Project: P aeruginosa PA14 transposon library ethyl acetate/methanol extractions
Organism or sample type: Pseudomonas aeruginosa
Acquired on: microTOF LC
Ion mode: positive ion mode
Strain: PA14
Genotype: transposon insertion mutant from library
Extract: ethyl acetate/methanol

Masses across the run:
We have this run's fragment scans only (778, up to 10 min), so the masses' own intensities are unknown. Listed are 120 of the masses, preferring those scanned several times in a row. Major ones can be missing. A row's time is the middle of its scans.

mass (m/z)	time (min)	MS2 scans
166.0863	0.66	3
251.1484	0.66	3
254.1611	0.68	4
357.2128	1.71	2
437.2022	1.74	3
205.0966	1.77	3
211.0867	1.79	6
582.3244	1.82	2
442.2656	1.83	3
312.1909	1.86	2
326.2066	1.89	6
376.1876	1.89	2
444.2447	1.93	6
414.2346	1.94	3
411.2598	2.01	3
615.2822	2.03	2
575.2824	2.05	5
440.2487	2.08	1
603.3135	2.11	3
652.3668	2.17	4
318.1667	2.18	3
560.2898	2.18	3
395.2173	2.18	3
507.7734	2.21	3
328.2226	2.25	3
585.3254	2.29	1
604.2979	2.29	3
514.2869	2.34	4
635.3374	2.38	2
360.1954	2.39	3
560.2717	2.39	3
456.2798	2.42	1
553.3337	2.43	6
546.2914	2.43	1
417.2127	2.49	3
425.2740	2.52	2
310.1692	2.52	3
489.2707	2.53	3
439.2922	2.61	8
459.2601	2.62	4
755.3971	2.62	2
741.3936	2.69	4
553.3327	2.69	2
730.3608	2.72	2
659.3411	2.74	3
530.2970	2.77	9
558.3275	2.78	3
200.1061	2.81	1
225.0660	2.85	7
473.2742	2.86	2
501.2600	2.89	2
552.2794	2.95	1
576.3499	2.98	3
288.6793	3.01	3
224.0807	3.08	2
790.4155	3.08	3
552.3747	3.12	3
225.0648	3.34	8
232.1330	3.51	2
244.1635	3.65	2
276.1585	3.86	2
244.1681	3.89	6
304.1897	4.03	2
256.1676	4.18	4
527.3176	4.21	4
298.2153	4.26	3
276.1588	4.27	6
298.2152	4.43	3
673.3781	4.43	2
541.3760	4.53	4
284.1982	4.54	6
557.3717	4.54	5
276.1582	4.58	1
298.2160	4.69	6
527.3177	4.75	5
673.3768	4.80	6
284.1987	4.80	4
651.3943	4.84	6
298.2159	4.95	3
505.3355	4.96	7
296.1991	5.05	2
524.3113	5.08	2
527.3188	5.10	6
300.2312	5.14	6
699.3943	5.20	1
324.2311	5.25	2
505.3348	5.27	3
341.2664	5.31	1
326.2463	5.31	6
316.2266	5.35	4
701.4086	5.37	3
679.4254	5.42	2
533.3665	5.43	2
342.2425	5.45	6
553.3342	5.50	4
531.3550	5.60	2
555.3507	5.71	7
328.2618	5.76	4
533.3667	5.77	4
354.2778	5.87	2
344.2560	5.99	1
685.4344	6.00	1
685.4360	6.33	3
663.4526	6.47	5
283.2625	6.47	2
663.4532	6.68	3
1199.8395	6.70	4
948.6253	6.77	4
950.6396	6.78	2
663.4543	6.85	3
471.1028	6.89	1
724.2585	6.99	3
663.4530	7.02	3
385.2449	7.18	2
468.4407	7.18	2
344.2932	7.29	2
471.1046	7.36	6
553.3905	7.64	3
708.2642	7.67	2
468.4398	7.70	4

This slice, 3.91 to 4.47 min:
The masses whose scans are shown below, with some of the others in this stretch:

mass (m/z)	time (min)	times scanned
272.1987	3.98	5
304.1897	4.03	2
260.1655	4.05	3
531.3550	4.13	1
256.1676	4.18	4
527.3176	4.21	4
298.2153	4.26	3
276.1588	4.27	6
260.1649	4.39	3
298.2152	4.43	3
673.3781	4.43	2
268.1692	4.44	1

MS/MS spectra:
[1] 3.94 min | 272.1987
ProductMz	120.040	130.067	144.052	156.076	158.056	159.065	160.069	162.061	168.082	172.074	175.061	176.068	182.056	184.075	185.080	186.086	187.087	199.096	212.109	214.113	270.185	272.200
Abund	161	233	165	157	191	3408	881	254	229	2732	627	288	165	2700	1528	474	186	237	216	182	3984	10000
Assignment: Reads as magnesium adduct ion (MgC13H27N3Na+). This scan alone may not settle the call.

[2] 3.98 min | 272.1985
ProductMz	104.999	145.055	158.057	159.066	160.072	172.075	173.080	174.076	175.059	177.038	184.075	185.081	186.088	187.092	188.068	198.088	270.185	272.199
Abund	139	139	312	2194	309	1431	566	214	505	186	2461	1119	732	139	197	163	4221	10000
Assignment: Reads as magnesium adduct ion (MgC13H27N3Na+).

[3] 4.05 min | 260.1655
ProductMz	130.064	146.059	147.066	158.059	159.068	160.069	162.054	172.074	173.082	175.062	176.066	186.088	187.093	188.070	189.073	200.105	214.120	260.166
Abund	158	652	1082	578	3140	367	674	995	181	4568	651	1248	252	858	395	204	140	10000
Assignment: Reads as calcium adduct ion (CaC15H26N+).

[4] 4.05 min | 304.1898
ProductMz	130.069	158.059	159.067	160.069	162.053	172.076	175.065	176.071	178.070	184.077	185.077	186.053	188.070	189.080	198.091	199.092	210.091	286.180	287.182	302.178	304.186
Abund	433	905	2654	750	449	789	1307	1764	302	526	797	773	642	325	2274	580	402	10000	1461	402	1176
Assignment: Best ion formula, uncertain: C18H26NO3+.
Peaks: m/z 286.180 C18H24NO2+ loss of H2O | m/z 188.070 C11H10NO2+ | m/z 176.071 C10H10NO2+ | m/z 172.076 C11H10NO+ | m/z 162.053 C9H8NO2+ | m/z 158.059 C10H8NO+

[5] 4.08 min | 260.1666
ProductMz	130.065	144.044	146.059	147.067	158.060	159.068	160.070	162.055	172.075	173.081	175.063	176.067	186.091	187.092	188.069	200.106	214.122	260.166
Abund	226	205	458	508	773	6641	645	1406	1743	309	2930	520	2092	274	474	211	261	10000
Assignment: Reads as calcium adduct ion (CaC15H26N+).

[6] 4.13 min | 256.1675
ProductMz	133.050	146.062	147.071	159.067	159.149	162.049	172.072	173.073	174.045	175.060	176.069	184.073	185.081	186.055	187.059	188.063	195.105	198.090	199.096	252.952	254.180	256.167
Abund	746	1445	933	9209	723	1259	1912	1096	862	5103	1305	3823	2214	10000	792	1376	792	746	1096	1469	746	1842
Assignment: Reads as magnesium adduct ion (MgC16H24O+).

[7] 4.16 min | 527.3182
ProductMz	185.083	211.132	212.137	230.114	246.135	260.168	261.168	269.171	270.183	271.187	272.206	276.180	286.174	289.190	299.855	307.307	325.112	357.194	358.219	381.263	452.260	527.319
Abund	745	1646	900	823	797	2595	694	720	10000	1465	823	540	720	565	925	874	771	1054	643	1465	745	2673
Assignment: Tentatively Rha-C10-C10, CCCCCCCC(CC(=O)O)OC(=O)CC(CCCCCCC)OC1OC(C)C(O)C(O)C1O or a related isomer (C26H48O9, [M+Na]+).
Peaks: m/z 527.319 precursor | m/z 357.194 C18H29O7+ | m/z 269.171 C13H26NaO4+ | m/z 261.168 C13H25O5+

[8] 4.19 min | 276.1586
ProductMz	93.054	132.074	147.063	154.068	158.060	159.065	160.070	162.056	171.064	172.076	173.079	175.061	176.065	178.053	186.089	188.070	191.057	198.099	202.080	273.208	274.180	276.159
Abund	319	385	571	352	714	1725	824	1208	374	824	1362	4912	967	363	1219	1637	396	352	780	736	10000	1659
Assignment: The ion is C16H22NO3+.

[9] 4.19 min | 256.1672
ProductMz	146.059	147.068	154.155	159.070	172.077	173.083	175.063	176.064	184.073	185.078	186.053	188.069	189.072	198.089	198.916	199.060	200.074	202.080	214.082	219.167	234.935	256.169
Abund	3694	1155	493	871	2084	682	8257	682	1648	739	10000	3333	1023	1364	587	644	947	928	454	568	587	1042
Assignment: Reads as calcium adduct ion (CaC13H28O2+).

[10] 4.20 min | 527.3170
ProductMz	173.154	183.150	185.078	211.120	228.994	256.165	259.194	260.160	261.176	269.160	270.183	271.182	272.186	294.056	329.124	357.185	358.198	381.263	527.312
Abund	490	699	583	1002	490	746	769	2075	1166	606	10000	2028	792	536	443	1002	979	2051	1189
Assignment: Tentatively Rha-C10-C10, CCCCCCCC(CC(=O)O)OC(=O)CC(CCCCCCC)OC1OC(C)C(O)C(O)C1O or a related isomer (C26H48O9, [M+Na]+).
Peaks: m/z 357.185 C16H30NaO7+ | m/z 329.124 C13H22NaO8+ | m/z 269.160 C11H25O7+ | m/z 228.994 C6H6NaO8+ | m/z 211.120 C8H19O6+ | m/z 185.078 C7H14NaO4+ | m/z 173.154 C10H21O2+

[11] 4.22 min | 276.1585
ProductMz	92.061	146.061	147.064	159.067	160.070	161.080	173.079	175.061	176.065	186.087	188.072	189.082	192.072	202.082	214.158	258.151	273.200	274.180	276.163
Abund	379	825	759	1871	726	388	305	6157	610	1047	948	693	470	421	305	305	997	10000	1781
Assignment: The ion is C16H22NO3+. Some main peaks are unassigned, so the spectrum may be mixed.

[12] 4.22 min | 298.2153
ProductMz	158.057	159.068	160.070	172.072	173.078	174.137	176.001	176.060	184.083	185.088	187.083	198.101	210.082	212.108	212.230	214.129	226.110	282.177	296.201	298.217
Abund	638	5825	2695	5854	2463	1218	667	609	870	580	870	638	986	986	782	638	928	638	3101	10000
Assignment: Best ion formula, uncertain: C20H28NO+. This scan alone may not settle the call.

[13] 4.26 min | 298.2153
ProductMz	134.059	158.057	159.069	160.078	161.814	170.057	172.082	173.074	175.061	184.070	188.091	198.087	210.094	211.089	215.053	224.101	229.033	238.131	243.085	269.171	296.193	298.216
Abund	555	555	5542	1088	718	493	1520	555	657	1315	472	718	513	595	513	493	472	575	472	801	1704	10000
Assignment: Best ion formula, uncertain: C20H28NO+. This scan alone may not settle the call.

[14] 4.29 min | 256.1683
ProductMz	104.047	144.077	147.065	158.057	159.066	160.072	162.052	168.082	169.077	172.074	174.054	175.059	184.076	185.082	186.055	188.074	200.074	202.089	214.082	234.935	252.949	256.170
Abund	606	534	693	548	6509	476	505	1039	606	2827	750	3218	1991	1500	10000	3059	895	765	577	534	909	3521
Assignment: The ion is C17H22NO+. Possibly formed in the source. Some main peaks are unassigned, so the spectrum may be mixed.

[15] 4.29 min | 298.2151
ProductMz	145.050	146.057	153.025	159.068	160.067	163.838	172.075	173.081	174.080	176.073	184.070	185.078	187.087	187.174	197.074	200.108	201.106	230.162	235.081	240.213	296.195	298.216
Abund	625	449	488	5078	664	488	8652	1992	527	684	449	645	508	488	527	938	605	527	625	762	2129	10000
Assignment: C20H28NO+; most likely C20H27NO as [M+H]+. No structure assigned. This scan alone may not settle the call.
Ranked candidates for C20H27NO [M+H]+: 2-undec-3-enyl-1H-quinolin-4-one, CCCCCCCC=CCCc1cc(=O)c2ccccc2[nH]1 (17%) | 2-[(Z)-undec-4-enyl]-1H-quinolin-4-one, CCCCCCC=CCCCc1cc(=O)c2ccccc2[nH]1 (5%) | not listed (78%)
Peaks: m/z 298.216 precursor | m/z 200.108 C13H14NO+ loss of C7H14 | m/z 172.075 C11H10NO+

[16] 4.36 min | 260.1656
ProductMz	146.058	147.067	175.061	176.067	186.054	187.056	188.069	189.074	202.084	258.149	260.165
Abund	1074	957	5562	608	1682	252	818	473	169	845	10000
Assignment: C16H22NO2+; most likely C16H21NO2 as [M+H]+. No structure assigned.
Ranked candidates for C16H21NO2 [M+H]+: 2-heptyl-3-hydroxy-4(1H)-Quinolone, CCCCCCCc1nc2ccccc2c(O)c1O (39%) | not listed (61%)
Peaks: m/z 260.165 precursor | m/z 188.069 C11H10NO2+ loss of C5H12 | m/z 146.058 C9H8NO+

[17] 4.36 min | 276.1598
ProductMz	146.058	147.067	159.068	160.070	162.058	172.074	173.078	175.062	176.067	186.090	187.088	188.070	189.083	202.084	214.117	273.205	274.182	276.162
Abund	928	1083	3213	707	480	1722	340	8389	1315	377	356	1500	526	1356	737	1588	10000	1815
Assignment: C16H22NO3+; most likely C16H21NO3 as [M+H]+. No structure assigned. This scan alone may not settle the call.
Ranked candidates: 2-heptyl-1,3-dihydroxyquinolin-4-one, CCCCCCCc1c(O)c(=O)c2ccccc2n1O as [M+H]+ (13%) | 1-hydroxy-2-(7-hydroxyheptyl)quinolin-1-ium-4-ol, OCCCCCCCc1cc(O)c2ccccc2[n+]1O as [M+H]+ (10%) | 3-hydroxy-2-(7-hydroxyheptyl)-1H-quinolin-4-one, OCCCCCCCc1nc2ccccc2c(O)c1O as [M+H]+ (in silico) (9%) | not listed (68%)
Peaks: m/z 276.162 precursor | m/z 202.084 C12H12NO2+ loss of C4H10O | m/z 188.070 C11H10NO2+ loss of C5H12O | m/z 172.074 C11H10NO+

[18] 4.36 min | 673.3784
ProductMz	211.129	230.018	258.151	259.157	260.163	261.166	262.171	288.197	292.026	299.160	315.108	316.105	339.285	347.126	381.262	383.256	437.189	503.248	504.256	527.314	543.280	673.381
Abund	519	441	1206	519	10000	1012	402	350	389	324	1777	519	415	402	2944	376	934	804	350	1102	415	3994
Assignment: Best ion formula, uncertain: C32H58NaO13+. This scan alone may not settle the call.
Ranked candidates for C32H58O13 [M+Na]+: Rha-Rha-C10-C10, CCCCCCCC(CC(=O)O)OC(=O)CC(CCCCCCC)OC1OC(C)C(O)C(O)C1OC1OC(C)C(O)C(O)C1O (41%) | CCCCCCCC(CC(=O)O)OC(=O)CC(CCCCCCC)OC1OC(C)C(O)C(OC2OC(C)C(O)C(O)C2O)C1O (3%) | CCCCCCCC(CC(=O)O)OC(=O)CC(CCCCCCC)OC1(OC2OC(C)C(O)C(O)C2O)COC(C)C(O)C1O (3%) | CCCCCC(C)C(CC(=O)O)OC(=O)CC(OC1OC(C)C(O)C(O)C1OC1OC(C)C(O)C(O)C1O)C(C)CCCCC (3%) | not listed (50%)
Peaks: m/z 673.381 precursor | m/z 543.280 C25H44NaO11+ | m/z 527.314 C26H48NaO9+ | m/z 211.129 C10H20NaO3+

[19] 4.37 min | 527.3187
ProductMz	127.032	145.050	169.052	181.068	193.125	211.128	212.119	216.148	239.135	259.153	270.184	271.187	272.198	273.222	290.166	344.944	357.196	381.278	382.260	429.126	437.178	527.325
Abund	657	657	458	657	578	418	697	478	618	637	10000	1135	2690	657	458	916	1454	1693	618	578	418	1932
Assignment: Tentatively Rha-C10-C10, CCCCCCCC(CC(=O)O)OC(=O)CC(CCCCCCC)OC1OC(C)C(O)C(O)C1O or a related isomer (C26H48O9, [M+Na]+). This scan alone may not settle the call.
Ranked candidates for C26H48O9 [M+Na]+: Rha-C10-C10, CCCCCCCC(CC(=O)O)OC(=O)CC(CCCCCCC)OC1OC(C)C(O)C(O)C1O (33%) | not listed (67%)
Peaks: m/z 527.325 precursor | m/z 273.222 C19H29O+ | m/z 211.128 C10H20NaO3+ | m/z 193.125 C12H17O2+ | m/z 145.050 C6H9O4+

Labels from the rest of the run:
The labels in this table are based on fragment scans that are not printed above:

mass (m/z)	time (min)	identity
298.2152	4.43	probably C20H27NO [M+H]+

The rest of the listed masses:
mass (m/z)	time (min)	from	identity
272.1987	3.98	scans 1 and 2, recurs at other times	probably a magnesium adduct ion (perhaps background, or a peak's tail)
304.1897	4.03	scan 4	tentatively C18H26NO3+
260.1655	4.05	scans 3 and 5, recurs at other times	probably a calcium adduct ion (perhaps background, or a peak's tail)
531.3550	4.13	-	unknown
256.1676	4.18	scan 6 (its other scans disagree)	probably a magnesium adduct ion
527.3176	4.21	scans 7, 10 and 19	tentatively Rha-C10-C10 or an isomer, C26H48O9 [M+Na]+
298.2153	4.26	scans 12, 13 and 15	probably C20H27NO [M+H]+
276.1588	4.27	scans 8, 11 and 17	probably C16H21NO3 [M+H]+
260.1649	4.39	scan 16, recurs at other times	probably C16H21NO2 [M+H]+ (perhaps background, or a peak's tail)
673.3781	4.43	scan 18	tentatively C32H58NaO13+
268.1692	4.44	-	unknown